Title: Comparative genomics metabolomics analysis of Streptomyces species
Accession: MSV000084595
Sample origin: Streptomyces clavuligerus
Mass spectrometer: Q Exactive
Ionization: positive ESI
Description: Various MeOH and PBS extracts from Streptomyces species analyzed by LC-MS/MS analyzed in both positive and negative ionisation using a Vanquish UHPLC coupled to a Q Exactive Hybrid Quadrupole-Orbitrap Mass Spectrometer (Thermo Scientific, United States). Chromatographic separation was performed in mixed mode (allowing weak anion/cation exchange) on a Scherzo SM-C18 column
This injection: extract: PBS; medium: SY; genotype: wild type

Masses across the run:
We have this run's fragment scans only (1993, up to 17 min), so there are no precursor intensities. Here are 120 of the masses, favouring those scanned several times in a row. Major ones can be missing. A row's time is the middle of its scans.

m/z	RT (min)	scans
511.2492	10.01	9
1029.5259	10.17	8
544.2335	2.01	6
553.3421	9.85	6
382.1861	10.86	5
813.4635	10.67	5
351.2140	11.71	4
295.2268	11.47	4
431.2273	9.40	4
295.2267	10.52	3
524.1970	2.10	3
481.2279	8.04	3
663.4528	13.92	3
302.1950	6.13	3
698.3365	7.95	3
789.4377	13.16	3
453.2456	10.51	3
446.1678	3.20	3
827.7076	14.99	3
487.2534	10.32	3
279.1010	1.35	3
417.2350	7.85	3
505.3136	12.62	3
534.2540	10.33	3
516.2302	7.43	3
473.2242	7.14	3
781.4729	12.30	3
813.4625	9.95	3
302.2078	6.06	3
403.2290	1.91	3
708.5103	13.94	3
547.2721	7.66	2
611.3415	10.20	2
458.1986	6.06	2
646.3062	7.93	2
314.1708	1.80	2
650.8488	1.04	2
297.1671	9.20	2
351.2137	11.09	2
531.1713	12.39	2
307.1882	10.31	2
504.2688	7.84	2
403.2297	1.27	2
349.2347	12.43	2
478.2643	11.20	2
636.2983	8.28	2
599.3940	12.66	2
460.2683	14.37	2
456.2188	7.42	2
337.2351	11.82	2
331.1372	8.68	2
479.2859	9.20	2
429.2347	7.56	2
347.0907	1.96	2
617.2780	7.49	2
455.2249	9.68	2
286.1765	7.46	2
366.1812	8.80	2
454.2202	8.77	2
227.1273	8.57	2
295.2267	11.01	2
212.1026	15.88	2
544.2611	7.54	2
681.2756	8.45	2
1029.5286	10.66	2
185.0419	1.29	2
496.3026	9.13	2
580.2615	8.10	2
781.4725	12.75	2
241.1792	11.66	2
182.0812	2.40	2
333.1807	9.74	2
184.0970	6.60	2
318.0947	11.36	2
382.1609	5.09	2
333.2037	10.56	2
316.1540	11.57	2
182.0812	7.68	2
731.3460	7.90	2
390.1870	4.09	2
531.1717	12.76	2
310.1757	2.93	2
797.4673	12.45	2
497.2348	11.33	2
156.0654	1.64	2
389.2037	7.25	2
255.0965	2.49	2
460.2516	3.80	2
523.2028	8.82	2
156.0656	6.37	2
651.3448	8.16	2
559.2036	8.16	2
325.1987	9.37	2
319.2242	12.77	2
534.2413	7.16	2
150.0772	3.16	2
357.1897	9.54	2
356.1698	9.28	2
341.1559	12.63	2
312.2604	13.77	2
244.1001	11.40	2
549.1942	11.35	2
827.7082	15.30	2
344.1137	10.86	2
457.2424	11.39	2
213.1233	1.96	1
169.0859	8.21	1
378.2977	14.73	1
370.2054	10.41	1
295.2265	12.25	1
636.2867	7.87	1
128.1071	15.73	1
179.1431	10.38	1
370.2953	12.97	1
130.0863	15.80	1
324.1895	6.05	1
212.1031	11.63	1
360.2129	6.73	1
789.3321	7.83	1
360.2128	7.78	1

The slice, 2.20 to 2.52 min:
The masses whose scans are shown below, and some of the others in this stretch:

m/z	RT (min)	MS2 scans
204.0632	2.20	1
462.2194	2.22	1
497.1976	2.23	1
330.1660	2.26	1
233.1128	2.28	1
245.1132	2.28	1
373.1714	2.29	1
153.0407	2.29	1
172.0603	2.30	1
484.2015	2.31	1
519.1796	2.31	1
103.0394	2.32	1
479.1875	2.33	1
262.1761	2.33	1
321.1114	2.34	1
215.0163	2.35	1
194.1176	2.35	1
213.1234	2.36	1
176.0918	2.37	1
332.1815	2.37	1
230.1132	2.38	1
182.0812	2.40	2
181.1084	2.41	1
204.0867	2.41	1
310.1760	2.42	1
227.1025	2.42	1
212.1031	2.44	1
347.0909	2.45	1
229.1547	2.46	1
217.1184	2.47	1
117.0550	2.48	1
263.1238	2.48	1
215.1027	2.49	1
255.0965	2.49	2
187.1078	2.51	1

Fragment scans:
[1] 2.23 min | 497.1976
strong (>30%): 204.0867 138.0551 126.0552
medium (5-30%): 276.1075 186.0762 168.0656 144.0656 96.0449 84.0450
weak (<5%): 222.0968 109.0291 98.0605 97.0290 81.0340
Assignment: [M+H]+ of (NAG)(NAM)-None (C19H32N2O13); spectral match. O(C1OC(CO)C(O)C(O)C1NC(C)=O)C1C(CO)OC(O)C(NC(C)=O)C1OC(C)C(=O)O.
Assigned peaks:
- m/z 84.0450 C4H6NO+
- m/z 98.0605 C5H8NO+
- m/z 126.0552 C6H8NO2+
- m/z 138.0551 C7H8NO2+
- m/z 144.0656 C6H10NO3+
- m/z 168.0656 C8H10NO3+
- m/z 186.0762 C8H12NO4+
- m/z 204.0867 C8H14NO5+ HexNAc oxonium
- m/z 276.1075 C11H18NO7+

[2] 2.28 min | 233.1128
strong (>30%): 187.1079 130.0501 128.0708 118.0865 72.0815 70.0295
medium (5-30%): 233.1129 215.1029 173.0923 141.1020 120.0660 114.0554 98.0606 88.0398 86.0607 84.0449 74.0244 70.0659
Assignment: Ion C9H17N2O5+, likely [M+H]+ of C9H16N2O5; structure open. (p = 0.96).
Assigned peaks:
- m/z 70.0295 C3H4NO+
- m/z 70.0659 C4H8N+
- m/z 72.0815 C4H10N+
- m/z 74.0244 C2H4NO2+
- m/z 84.0449 C4H6NO+
- m/z 86.0607 C4H8NO+
- m/z 88.0398 C3H6NO2+
- m/z 98.0606 C5H8NO+
- m/z 114.0554 C5H8NO2+
- m/z 118.0865 C5H12NO2+
- m/z 120.0660 C4H10NO3+
- m/z 128.0708 C6H10NO2+
- m/z 130.0501 C5H8NO3+
- m/z 141.1020 C7H13N2O+ (loss of C2H4O4)
- m/z 173.0923 C7H13N2O3+ (loss of C2H4O2)
- m/z 187.1079 C8H15N2O3+ (loss of CH2O2)
- m/z 215.1029 C9H15N2O4+ (loss of H2O)
- m/z 233.1129 C9H17N2O5+ (precursor)

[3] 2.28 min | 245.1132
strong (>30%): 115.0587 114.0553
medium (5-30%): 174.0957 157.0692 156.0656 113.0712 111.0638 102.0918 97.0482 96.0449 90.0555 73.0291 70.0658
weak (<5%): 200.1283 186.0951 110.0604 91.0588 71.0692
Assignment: Tentative composition C10H17N2O5+. This ion alone may not settle the call. (p = 0.83).
Assigned peaks:
- m/z 70.0658 C4H8N+
- m/z 73.0291 C3H5O2+
- m/z 90.0555 C3H8NO2+
- m/z 96.0449 C5H6NO+
- m/z 102.0918 C5H12NO+
- m/z 110.0604 C6H8NO+
- m/z 113.0712 C5H9N2O+
- m/z 114.0553 C5H8NO2+
- m/z 156.0656 C7H10NO3+ (loss of C3H7NO2)

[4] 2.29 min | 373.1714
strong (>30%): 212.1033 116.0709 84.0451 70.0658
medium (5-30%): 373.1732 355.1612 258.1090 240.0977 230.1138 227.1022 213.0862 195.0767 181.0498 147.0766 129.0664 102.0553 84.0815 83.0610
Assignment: Ion C15H25N4O7+, likely [M+H]+ of C15H24N4O7; structure open. (p = 0.80). Likely class: Carboxylic acids and derivatives.
Assigned peaks:
- m/z 70.0658 C4H8N+
- m/z 83.0610 C4H7N2+
- m/z 84.0451 C4H6NO+
- m/z 84.0815 C5H10N+
- m/z 102.0553 C4H8NO2+
- m/z 116.0709 C5H10NO2+
- m/z 129.0664 C5H9N2O2+
- m/z 147.0766 C5H11N2O3+
- m/z 181.0498 C9H9O4+
- m/z 195.0767 C9H11N2O3+
- m/z 212.1033 C9H14N3O3+
- m/z 227.1022 C10H15N2O4+
- m/z 230.1138 C9H16N3O4+
- m/z 240.0977 C10H14N3O4+
- m/z 258.1090 C10H16N3O5+
- m/z 355.1612 C15H23N4O6+ (loss of H2O)
- m/z 373.1732 C15H25N4O7+ (precursor)
Possible structures for C15H24N4O7 [M+H]+ (probability):
- Glu-Gln-Pro, NC(=O)CCC(NC(=O)C(N)CCC(=O)O)C(=O)N1CCCC1C(=O)O: 14%
- Gln-Glu-Pro, NC(=O)CCC(N)C(=O)NC(CCC(=O)O)C(=O)N1CCCC1C(=O)O: 11%
- none of these: 75%

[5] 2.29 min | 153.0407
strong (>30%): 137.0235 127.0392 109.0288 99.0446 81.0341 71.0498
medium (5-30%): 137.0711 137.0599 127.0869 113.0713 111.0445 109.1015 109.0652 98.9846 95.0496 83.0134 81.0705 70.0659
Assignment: Tentative composition C5H5N4O2+. A better scan would help confirm this. Much of the strong signal is not assigned to this ion.

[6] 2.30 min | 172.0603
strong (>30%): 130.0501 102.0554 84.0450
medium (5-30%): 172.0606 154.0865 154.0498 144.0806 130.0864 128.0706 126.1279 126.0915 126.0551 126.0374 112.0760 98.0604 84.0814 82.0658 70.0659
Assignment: Ion formula C7H10NO4+; adduct and structure open. (p = 1.00).
Assigned peaks:
- m/z 70.0659 C4H8N+
- m/z 82.0658 C5H8N+ (loss of C2H2O4)
- m/z 84.0450 C4H6NO+ (loss of C3H4O3)
- m/z 84.0814 C5H10N+ (loss of C2O4)
- m/z 98.0604 C5H8NO+ (loss of C2H2O3)
- m/z 102.0554 C4H8NO2+ (loss of C3H2O2)
- m/z 126.0551 C6H8NO2+ (loss of CH2O2)
- m/z 128.0706 C6H10NO2+ (loss of CO2)
- m/z 130.0501 C5H8NO3+ (loss of C2H2O)
- m/z 154.0498 C7H8NO3+ (loss of H2O)
- m/z 172.0606 C7H10NO4+ (precursor)

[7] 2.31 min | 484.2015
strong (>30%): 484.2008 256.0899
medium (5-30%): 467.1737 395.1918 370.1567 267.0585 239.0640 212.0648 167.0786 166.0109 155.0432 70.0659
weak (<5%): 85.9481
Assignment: Tentative composition C18H31N5NaO9+. (p = 0.61).
Assigned peaks:
- m/z 70.0659 C4H8N+
- m/z 155.0432 C4H8N2NaO3+
- m/z 166.0109 C5H5NNaO4+
- m/z 212.0648 C6H11N3NaO4+
- m/z 239.0640 C8H12N2NaO5+
- m/z 256.0899 C5H14N5O7+
- m/z 370.1567 C11H24N5O9+
- m/z 395.1918 C16H28N4NaO6+ (loss of C2H3NO3)
- m/z 484.2008 C18H31N5NaO9+ (precursor)

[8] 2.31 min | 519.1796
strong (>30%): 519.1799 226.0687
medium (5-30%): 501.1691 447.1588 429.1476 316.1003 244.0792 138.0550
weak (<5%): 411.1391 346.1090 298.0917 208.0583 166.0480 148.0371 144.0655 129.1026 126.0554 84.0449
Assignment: Appears at about the same time as scan 1, and together they fit one molecule, C19H32N2O13, as [M+H]+ there and [M+Na]+ here. Likely (NAG)(NAM)-None, CC(=O)NC1C(OC2C(CO)OC(O)C(NC(C)=O)C2OC(C)C(=O)O)OC(CO)C(O)C1O (C19H32N2O13, [M+Na]+). (p = 0.74). Likely class: Organooxygen compounds.
Assigned peaks:
- m/z 84.0449 C4H6NO+
- m/z 126.0554 C6H8NO2+
- m/z 129.1026 C6H13N2O+
- m/z 138.0550 C7H8NO2+
- m/z 144.0655 C6H10NO3+
- m/z 148.0371 C6H7NNaO2+
- m/z 166.0480 C6H9NNaO3+
- m/z 208.0583 C8H11NNaO4+
- m/z 226.0687 C8H13NNaO5+
- m/z 244.0792 C8H15NNaO6+
- m/z 316.1003 C11H19NNaO8+
- m/z 411.1391 C16H24N2NaO9+
- m/z 429.1476 C16H26N2NaO10+ (loss of C3H6O3)
- m/z 447.1588 C16H28N2NaO11+ (loss of C3H4O2)
- m/z 501.1691 C19H30N2NaO12+ (loss of H2O)
- m/z 519.1799 C19H32N2NaO13+ (precursor)
Possible structures for C19H32N2O13 [M+Na]+ (probability):
- (NAG)(NAM)-None, CC(=O)NC1C(OC2C(CO)OC(O)C(NC(C)=O)C2OC(C)C(=O)O)OC(CO)C(O)C1O: 74%
- CC(=O)NC(C=O)C(OC(C)C(=O)O)C(OC1OC(CO)C(O)C(O)C1NC(C)=O)C(O)CO: 10%
- beta-MurNAc-(1->4)-GlcpNAc, CC(=O)NC1C(O)OC(CO)C(OC2OC(CO)C(O)C(OC(C)C(=O)O)C2NC(C)=O)C1O: 3%
- none of these: 13%

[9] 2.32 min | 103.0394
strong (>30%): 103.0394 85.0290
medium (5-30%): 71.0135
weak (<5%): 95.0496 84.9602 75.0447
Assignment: Precursor loses H2O to 85.0290, CH4O to 71.0135. Low-mass fragments fit 85.0290 C4H5O2+.

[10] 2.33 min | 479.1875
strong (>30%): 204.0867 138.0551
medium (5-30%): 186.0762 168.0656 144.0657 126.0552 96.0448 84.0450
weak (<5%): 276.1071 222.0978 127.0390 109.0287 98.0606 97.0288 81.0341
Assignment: [M+H-H2O]+ of C19H32N2O13; probably (NAG)(NAM)-None, CC(=O)NC1C(OC2C(CO)OC(O)C(NC(C)=O)C2OC(C)C(=O)O)OC(CO)C(O)C1O or a near isomer. (p = 0.82). Likely class: Organooxygen compounds.
Assigned peaks:
- m/z 84.0450 C4H6NO+
- m/z 96.0448 C5H6NO+
- m/z 98.0606 C5H8NO+
- m/z 126.0552 C6H8NO2+
- m/z 138.0551 C7H8NO2+
- m/z 144.0657 C6H10NO3+
- m/z 168.0656 C8H10NO3+
- m/z 186.0762 C8H12NO4+
- m/z 204.0867 C8H14NO5+
Possible structures (probability):
- (NAG)(NAM)-None, CC(=O)NC1C(OC2C(CO)OC(O)C(NC(C)=O)C2OC(C)C(=O)O)OC(CO)C(O)C1O as [M+H-H2O]+: 24%
- (NAG)(anNAM)-None, CC(=O)NC1C(OC2C3COC(O3)C(NC(C)=O)C2OC(C)C(=O)O)OC(CO)C(O)C1O as [M+H]+: 7%
- beta-MurNAc-(1->4)-GlcpNAc, CC(=O)NC1C(O)OC(CO)C(OC2OC(CO)C(O)C(OC(C)C(=O)O)C2NC(C)=O)C1O as [M+H-H2O]+: 7%
- CC(=O)NC1C(OC(=O)C(C)OC2C(O)C(CO)OC(O)C2NC(C)=O)OC(CO)C(O)C1O as [M+H-H2O]+: 3%
- none of these: 59%

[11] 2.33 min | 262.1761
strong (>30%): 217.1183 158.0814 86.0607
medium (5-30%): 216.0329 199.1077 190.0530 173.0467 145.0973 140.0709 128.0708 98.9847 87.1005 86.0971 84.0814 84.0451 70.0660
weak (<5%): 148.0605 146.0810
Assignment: Tentative composition C11H24N3O4+. (p = 0.63).
Assigned peaks:
- m/z 70.0660 C4H8N+
- m/z 84.0451 C4H6NO+
- m/z 84.0814 C5H10N+
- m/z 86.0607 C4H8NO+
- m/z 86.0971 C5H12N+
- m/z 128.0708 C6H10NO2+
- m/z 140.0709 C7H10NO2+
- m/z 145.0973 C6H13N2O2+
- m/z 146.0810 C6H12NO3+
- m/z 158.0814 C7H12NO3+
- m/z 199.1077 C9H15N2O3+
- m/z 217.1183 C9H17N2O4+ (loss of C2H7N)

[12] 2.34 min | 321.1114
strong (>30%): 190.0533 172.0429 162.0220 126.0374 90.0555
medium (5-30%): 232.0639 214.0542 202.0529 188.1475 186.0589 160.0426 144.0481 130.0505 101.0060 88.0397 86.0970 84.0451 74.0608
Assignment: Ion C12H21N2O6S+, likely [M+H]+ of C12H20N2O6S; structure open. (p = 0.83).
Assigned peaks:
- m/z 74.0608 C3H8NO+
- m/z 84.0451 C4H6NO+
- m/z 86.0970 C5H12N+
- m/z 88.0397 C3H6NO2+
- m/z 90.0555 C3H8NO2+
- m/z 101.0060 C4H5OS+
- m/z 126.0374 C6H8NS+
- m/z 130.0505 C5H8NO3+
- m/z 144.0481 C6H10NOS+
- m/z 160.0426 C6H10NO2S+
- m/z 162.0220 C5H8NO3S+
- m/z 172.0429 C7H10NO2S+
- m/z 186.0589 C8H12NO2S+
- m/z 190.0533 C7H12NO3S+
- m/z 202.0529 C8H12NO3S+
- m/z 214.0542 C9H12NO3S+
- m/z 232.0639 C9H14NO4S+ (loss of C3H7NO2)

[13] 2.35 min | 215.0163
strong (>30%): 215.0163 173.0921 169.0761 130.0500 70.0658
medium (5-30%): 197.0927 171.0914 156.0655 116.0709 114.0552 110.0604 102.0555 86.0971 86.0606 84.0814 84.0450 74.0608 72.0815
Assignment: Unknown.

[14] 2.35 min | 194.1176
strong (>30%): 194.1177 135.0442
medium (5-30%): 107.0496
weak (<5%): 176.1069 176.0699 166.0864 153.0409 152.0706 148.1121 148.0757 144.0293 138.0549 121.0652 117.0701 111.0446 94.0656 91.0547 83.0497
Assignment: Ion formula C11H16NO2+; adduct and structure open. (p = 1.00).
Assigned peaks:
- m/z 107.0496 C7H7O+ (loss of C4H9NO)
- m/z 135.0442 C8H7O2+ (loss of C3H9N)
- m/z 148.0757 C9H10NO+ (loss of C2H6O)
- m/z 194.1177 C11H16NO2+ (precursor)

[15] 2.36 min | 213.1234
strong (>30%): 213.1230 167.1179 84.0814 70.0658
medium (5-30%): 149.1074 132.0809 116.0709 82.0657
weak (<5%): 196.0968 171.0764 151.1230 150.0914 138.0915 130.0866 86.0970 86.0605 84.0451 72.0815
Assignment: Ion formula C10H17N2O3+; adduct and structure open. (p = 1.00). Likely class: Carboxylic acids and derivatives.
Assigned peaks:
- m/z 70.0658 C4H8N+
- m/z 82.0657 C5H8N+
- m/z 84.0814 C5H10N+
- m/z 116.0709 C5H10NO2+ (loss of C5H7NO)
- m/z 132.0809 C9H10N+
- m/z 149.1074 C9H13N2+ (loss of CH2O2 + H2O)
- m/z 167.1179 C9H15N2O+ (loss of CH2O2)
- m/z 213.1230 C10H17N2O3+ (precursor)

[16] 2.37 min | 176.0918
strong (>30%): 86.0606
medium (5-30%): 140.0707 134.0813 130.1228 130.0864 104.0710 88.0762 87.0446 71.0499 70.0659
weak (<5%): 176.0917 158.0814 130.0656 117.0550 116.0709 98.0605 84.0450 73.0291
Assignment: Ion C7H14NO4+, likely [M+H]+ of C7H13NO4; structure open. (p = 0.95). Likely class: Carboxylic acids and derivatives.
Assigned peaks:
- m/z 70.0659 C4H8N+
- m/z 71.0499 C4H7O+
- m/z 73.0291 C3H5O2+
- m/z 86.0606 C4H8NO+ (loss of C3H6O3)
- m/z 87.0446 C4H7O2+ (loss of C3H7NO2)
- m/z 88.0762 C4H10NO+ (loss of C3H4O3)
- m/z 104.0710 C4H10NO2+ (loss of C3H4O2)
- m/z 130.0864 C6H12NO2+ (loss of CH2O2)
- m/z 134.0813 C5H12NO3+ (loss of C2H2O)
- m/z 140.0707 C7H10NO2+ (loss of 2 H2O)
- m/z 158.0814 C7H12NO3+ (loss of H2O)
- m/z 176.0917 C7H14NO4+ (precursor)
Possible structures for C7H13NO4 [M+H]+ (probability):
- 4-(3-hydroxypropanoylamino)butanoic acid, O=C(O)CCCNC(=O)CCO: 35%
- CC(O)C(=O)NCCCC(=O)O (in silico): 6%
- none of these: 59%

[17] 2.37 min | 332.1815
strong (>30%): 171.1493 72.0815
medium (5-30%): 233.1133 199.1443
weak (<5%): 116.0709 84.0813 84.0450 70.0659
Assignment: Ion C14H26N3O6+, likely [M+H]+ of C14H25N3O6; structure open. (p = 1.00). Likely class: Polypeptides.
Assigned peaks:
- m/z 72.0815 C4H10N+
- m/z 171.1493 C9H19N2O+
- m/z 199.1443 C10H19N2O2+
- m/z 233.1133 C9H17N2O5+ (loss of C5H9NO)
Possible structures for C14H25N3O6 [M+H]+ (probability):
- Val-Val-Asp, CC(C)C(N)C(=O)NC(C(=O)NC(CC(=O)O)C(=O)O)C(C)C: 48%
- none of these: 52%

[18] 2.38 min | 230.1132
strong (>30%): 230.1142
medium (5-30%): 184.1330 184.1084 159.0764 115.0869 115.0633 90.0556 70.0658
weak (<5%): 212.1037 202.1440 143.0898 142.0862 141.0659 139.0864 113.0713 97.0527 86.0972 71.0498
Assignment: Ion formula C9H16N3O4+; adduct and structure open. (p = 0.99). Likely class: Carboxylic acids and derivatives.
Assigned peaks:
- m/z 70.0658 C4H8N+
- m/z 71.0498 C4H7O+
- m/z 86.0972 C5H12N+
- m/z 90.0556 C3H8NO2+
- m/z 113.0713 C5H9N2O+
- m/z 115.0869 C5H11N2O+
- m/z 139.0864 C7H11N2O+ (loss of C2H5NO3)
- m/z 141.0659 C6H9N2O2+ (loss of C3H7NO2)
- m/z 142.0862 C7H12NO2+ (loss of C2H4N2O2)
- m/z 159.0764 C6H11N2O3+ (loss of C3H5NO)
- m/z 184.1084 C8H14N3O2+ (loss of CH2O2)
- m/z 212.1037 C9H14N3O3+ (loss of H2O)
- m/z 230.1142 C9H16N3O4+ (precursor)

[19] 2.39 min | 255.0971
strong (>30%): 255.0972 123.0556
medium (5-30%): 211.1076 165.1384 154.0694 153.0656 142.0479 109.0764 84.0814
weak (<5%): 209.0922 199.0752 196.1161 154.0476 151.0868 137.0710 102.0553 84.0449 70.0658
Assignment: Tentative composition C11H15N2O5+. (p = 0.68).
Assigned peaks:
- m/z 70.0658 C4H8N+
- m/z 84.0449 C4H6NO+
- m/z 84.0814 C5H10N+
- m/z 102.0553 C4H8NO2+
- m/z 109.0764 C6H9N2+
- m/z 123.0556 C6H7N2O+
- m/z 137.0710 C7H9N2O+
- m/z 151.0868 C8H11N2O+
- m/z 153.0656 C7H9N2O2+
- m/z 209.0922 C10H13N2O3+ (loss of CH2O2)
- m/z 211.1076 C10H15N2O3+ (loss of CO2)
- m/z 255.0972 C11H15N2O5+ (precursor)

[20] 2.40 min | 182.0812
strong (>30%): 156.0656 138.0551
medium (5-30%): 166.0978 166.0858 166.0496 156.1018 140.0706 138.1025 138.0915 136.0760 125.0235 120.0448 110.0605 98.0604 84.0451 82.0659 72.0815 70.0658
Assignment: Ion formula C9H12NO3+; adduct and structure open. (p = 0.98).
Assigned peaks:
- m/z 70.0658 C4H8N+
- m/z 82.0659 C5H8N+
- m/z 84.0451 C4H6NO+ (loss of C5H6O2)
- m/z 98.0604 C5H8NO+ (loss of C4H4O2)
- m/z 110.0605 C6H8NO+ (loss of C3H4O2)
- m/z 120.0448 C7H6NO+ (loss of C2H6O2)
- m/z 125.0235 C6H5O3+ (loss of C3H7N)
- m/z 136.0760 C8H10NO+ (loss of CH2O2)
- m/z 138.0551 C7H8NO2+ (loss of C2H4O)
- m/z 138.0915 C8H12NO+ (loss of CO2)
- m/z 140.0706 C7H10NO2+ (loss of C2H2O)
- m/z 156.0656 C7H10NO3+ (loss of C2H2)
- m/z 166.0496 C8H8NO3+ (loss of CH4)

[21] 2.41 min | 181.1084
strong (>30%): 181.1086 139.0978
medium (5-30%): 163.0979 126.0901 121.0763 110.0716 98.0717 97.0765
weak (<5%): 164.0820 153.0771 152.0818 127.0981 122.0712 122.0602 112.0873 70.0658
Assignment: Ion C8H13N4O+, likely [M+H]+ of C8H12N4O; structure open. (p = 0.97).
Assigned peaks:
- m/z 97.0765 C5H9N2+ (loss of C3H4N2O)
- m/z 98.0717 C4H8N3+ (loss of C4H5NO)
- m/z 110.0716 C5H8N3+ (loss of C3H5NO)
- m/z 121.0763 C7H9N2+ (loss of CH4N2O)
- m/z 139.0978 C6H11N4+ (loss of C2H2O)
- m/z 163.0979 C8H11N4+ (loss of H2O)
- m/z 181.1086 C8H13N4O+ (precursor)

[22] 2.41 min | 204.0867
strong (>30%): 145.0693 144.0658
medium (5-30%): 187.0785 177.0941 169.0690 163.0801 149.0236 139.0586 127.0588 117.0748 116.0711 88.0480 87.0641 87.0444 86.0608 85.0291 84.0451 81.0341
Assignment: Ion C8H14NO5+, likely [M+H]+ of C8H13NO5; structure open. Much of the strong signal is not assigned to this ion.

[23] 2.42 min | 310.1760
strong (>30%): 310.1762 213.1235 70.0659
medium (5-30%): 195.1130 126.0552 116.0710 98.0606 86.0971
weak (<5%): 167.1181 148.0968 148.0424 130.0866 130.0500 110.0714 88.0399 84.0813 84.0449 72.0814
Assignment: Tentatively Pro-Pro-Pro, O=C(O)C1CCCN1C(=O)C1CCCN1C(=O)C1CCCN1 or a related isomer (C15H23N3O4, [M+H]+). (p = 0.53).
Assigned peaks:
- m/z 70.0659 C4H8N+
- m/z 86.0971 C5H12N+
- m/z 98.0606 C5H8NO+
- m/z 116.0710 C5H10NO2+
- m/z 126.0552 C6H8NO2+
- m/z 167.1181 C9H15N2O+
- m/z 195.1130 C10H15N2O2+
- m/z 213.1235 C10H17N2O3+ (loss of C5H7NO)
- m/z 310.1762 C15H24N3O4+ (precursor)
Possible structures for C15H23N3O4 [M+H]+ (probability):
- Pro-Pro-Pro, O=C(O)C1CCCN1C(=O)C1CCCN1C(=O)C1CCCN1: 46%
- none of these: 54%

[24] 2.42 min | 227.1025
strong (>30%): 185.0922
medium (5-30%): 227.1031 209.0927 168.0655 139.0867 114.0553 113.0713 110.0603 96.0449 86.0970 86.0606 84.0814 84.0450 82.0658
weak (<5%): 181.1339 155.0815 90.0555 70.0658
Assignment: Ion C10H15N2O4+, likely [M+H]+ of C10H14N2O4; structure open. (p = 0.85).
Assigned peaks:
- m/z 70.0658 C4H8N+
- m/z 82.0658 C5H8N+
- m/z 84.0450 C4H6NO+
- m/z 84.0814 C5H10N+
- m/z 86.0606 C4H8NO+
- m/z 86.0970 C5H12N+
- m/z 90.0555 C3H8NO2+
- m/z 96.0449 C5H6NO+
- m/z 110.0603 C6H8NO+
- m/z 113.0713 C5H9N2O+
- m/z 114.0553 C5H8NO2+
- m/z 139.0867 C7H11N2O+ (loss of C3H4O3)
- m/z 168.0655 C8H10NO3+ (loss of C2H5NO)
- m/z 185.0922 C8H13N2O3+ (loss of C2H2O)
- m/z 209.0927 C10H13N2O3+ (loss of H2O)
- m/z 227.1031 C10H15N2O4+ (precursor)

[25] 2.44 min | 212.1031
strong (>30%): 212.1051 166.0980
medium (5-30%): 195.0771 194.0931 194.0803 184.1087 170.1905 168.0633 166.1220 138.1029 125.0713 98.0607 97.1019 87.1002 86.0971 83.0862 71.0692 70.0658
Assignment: Precursor loses NH3 to 195.0771, H2O to 194.0931, CH2O2 to 166.0980, C2H2O3 to 138.1029. Low-mass fragments fit 166.0980 C8H12N3O+, 138.1029 C7H12N3+, 125.0713 C6H9N2O+, 98.0607 C5H8NO+, 86.0971 C5H12N+, 83.0862 C6H11+. Often a marker: 86.0971 (leucine or isoleucine immonium); isomers are possible.

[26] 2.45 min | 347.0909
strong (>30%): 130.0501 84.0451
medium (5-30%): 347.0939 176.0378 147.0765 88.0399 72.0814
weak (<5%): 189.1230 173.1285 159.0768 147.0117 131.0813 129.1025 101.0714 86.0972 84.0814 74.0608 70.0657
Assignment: Tentative composition C13H19N2O7S+. (p = 0.51).
Assigned peaks:
- m/z 72.0814 C4H10N+
- m/z 84.0451 C4H6NO+
- m/z 88.0399 C3H6NO2+
- m/z 130.0501 C5H8NO3+
- m/z 147.0765 C5H11N2O3+
- m/z 176.0378 C6H10NO3S+
- m/z 347.0939 C13H19N2O7S+ (precursor)

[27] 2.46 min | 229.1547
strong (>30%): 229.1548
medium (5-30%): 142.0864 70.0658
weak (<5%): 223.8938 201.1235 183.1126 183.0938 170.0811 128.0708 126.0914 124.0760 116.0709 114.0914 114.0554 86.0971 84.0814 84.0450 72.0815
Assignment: Tentatively Tmap, CC(C(=O)N1CCCC1C(=O)[O-])[N+](C)(C)C or a related isomer (C11H21N2O3, [M]+). (p = 0.51). Likely class: Carboxylic acids and derivatives.
Assigned peaks:
- m/z 70.0658 C4H8N+
- m/z 72.0815 C4H10N+
- m/z 86.0971 C5H12N+
- m/z 114.0554 C5H8NO2+
- m/z 124.0760 C7H10NO+
- m/z 142.0864 C7H12NO2+ (loss of C4H9NO)
- m/z 170.0811 C8H12NO3+ (loss of C3H9N)
- m/z 183.1126 C9H15N2O2+ (loss of C2H6O)
- m/z 229.1548 C11H21N2O3+ (precursor)
Possible structures for C11H20N2O3 [M]+ (probability):
- Tmap, CC(C(=O)N1CCCC1C(=O)[O-])[N+](C)(C)C: 39%
- none of these: 61%

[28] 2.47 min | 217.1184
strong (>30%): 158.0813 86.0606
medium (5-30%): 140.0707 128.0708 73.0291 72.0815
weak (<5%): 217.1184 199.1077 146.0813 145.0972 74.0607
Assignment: Ion C9H17N2O4+, likely [M+H]+ of C9H16N2O4; structure open. (p = 0.89). Likely class: Carboxylic acids and derivatives.
Assigned peaks:
- m/z 72.0815 C4H10N+
- m/z 73.0291 C3H5O2+
- m/z 86.0606 C4H8NO+
- m/z 128.0708 C6H10NO2+ (loss of C3H7NO2)
- m/z 140.0707 C7H10NO2+ (loss of C2H7NO2)
- m/z 158.0813 C7H12NO3+ (loss of C2H5NO)
- m/z 217.1184 C9H17N2O4+ (precursor)

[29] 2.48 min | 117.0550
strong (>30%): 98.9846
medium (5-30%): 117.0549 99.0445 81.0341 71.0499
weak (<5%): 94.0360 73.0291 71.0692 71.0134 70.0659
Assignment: Ion C5H9O3+, likely [M+H]+ of C5H8O3; structure open. Much of the strong signal is not assigned to this ion.

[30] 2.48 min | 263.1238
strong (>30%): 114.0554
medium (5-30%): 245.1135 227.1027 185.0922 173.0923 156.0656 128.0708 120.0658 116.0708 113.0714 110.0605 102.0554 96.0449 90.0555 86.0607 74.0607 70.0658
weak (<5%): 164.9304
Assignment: Ion formula C10H19N2O6+; adduct and structure open. (p = 1.00).
Assigned peaks:
- m/z 70.0658 C4H8N+
- m/z 74.0607 C3H8NO+
- m/z 86.0607 C4H8NO+
- m/z 90.0555 C3H8NO2+
- m/z 96.0449 C5H6NO+
- m/z 102.0554 C4H8NO2+
- m/z 110.0605 C6H8NO+
- m/z 113.0714 C5H9N2O+
- m/z 114.0554 C5H8NO2+
- m/z 116.0708 C5H10NO2+
- m/z 120.0658 C4H10NO3+
- m/z 128.0708 C6H10NO2+
- m/z 156.0656 C7H10NO3+
- m/z 173.0923 C7H13N2O3+ (loss of C3H6O3)
- m/z 185.0922 C8H13N2O3+ (loss of C2H6O3)
- m/z 227.1027 C10H15N2O4+ (loss of 2 H2O)
- m/z 245.1135 C10H17N2O5+ (loss of H2O)

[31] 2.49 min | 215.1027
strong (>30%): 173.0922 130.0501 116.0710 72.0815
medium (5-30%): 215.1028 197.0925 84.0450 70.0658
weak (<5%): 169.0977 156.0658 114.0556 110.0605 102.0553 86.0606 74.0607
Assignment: Ion formula C9H15N2O4+; adduct and structure open. (p = 0.99). Likely class: Carboxylic acids and derivatives.
Assigned peaks:
- m/z 70.0658 C4H8N+
- m/z 72.0815 C4H10N+
- m/z 84.0450 C4H6NO+
- m/z 86.0606 C4H8NO+
- m/z 110.0605 C6H8NO+
- m/z 116.0710 C5H10NO2+ (loss of C4H5NO2)
- m/z 130.0501 C5H8NO3+ (loss of C4H7NO)
- m/z 173.0922 C7H13N2O3+ (loss of C2H2O)
- m/z 197.0925 C9H13N2O3+ (loss of H2O)
- m/z 215.1028 C9H15N2O4+ (precursor)

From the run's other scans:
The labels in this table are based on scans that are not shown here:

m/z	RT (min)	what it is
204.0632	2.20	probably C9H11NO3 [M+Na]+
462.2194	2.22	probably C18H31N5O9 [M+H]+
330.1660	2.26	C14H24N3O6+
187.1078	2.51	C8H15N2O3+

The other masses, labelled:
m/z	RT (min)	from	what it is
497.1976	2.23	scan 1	putatively (NAG)(NAM)-None, C19H32N2O13 [M+H]+
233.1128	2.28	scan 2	probably C9H16N2O5 [M+H]+
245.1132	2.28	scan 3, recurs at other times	tentatively C10H17N2O5+ (perhaps background, or a peak's tail)
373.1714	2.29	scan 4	probably C15H24N4O7 [M+H]+
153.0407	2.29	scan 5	tentatively C5H5N4O2+ (the spectrum may be mixed)
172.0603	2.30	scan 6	C7H10NO4+
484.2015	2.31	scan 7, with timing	probably [M+Na]+ of the molecule that gives 462.2194 (C18H31N5O9)
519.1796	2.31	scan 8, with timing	probably [M+Na]+ of the molecule that gives 497.1976 (putatively (NAG)(NAM)-None)
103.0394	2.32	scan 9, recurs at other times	not assigned (perhaps background, or a peak's tail)
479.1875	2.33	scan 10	likely (NAG)(NAM)-None or an isomer, C19H32N2O13 [M+H-H2O]+
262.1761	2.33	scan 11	tentatively C11H24N3O4+
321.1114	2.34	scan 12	probably C12H20N2O6S [M+H]+
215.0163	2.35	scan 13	not assigned
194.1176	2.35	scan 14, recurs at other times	C11H16NO2+ (perhaps background, or a peak's tail)
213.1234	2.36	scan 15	C10H17N2O3+
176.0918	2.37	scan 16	probably C7H13NO4 [M+H]+
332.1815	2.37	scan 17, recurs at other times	probably C14H25N3O6 [M+H]+ (perhaps background, or a peak's tail)
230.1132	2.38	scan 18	C9H16N3O4+
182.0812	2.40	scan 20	C9H12NO3+
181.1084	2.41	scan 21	probably C8H12N4O [M+H]+
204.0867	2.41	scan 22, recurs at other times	probably C8H13NO5 [M+H]+ (the spectrum may be mixed) (perhaps background, or a peak's tail)
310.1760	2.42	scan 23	tentatively Pro-Pro-Pro or an isomer, C15H23N3O4 [M+H]+
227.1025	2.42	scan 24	probably C10H14N2O4 [M+H]+
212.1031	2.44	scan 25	not assigned
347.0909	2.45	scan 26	tentatively C13H19N2O7S+
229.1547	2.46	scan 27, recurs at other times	tentatively Tmap or an isomer, C11H21N2O3 [M]+ (perhaps background, or a peak's tail)
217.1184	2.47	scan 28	probably C9H16N2O4 [M+H]+
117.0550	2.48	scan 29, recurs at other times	probably C5H8O3 [M+H]+ (the spectrum may be mixed) (perhaps background, or a peak's tail)
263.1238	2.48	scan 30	C10H19N2O6+
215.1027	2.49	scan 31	C9H15N2O4+
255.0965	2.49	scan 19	tentatively C11H15N2O5+

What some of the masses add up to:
- At 2.22 min, 2 masses probably come from one molecule, C18H31N5O9: 462.2194 [M+H]+ and 484.2015 [M+Na]+.
- At 2.23 min, 2 masses probably come from one molecule, putatively (NAG)(NAM)-None (C19H32N2O13): 497.1976 [M+H]+ and 519.1796 [M+Na]+.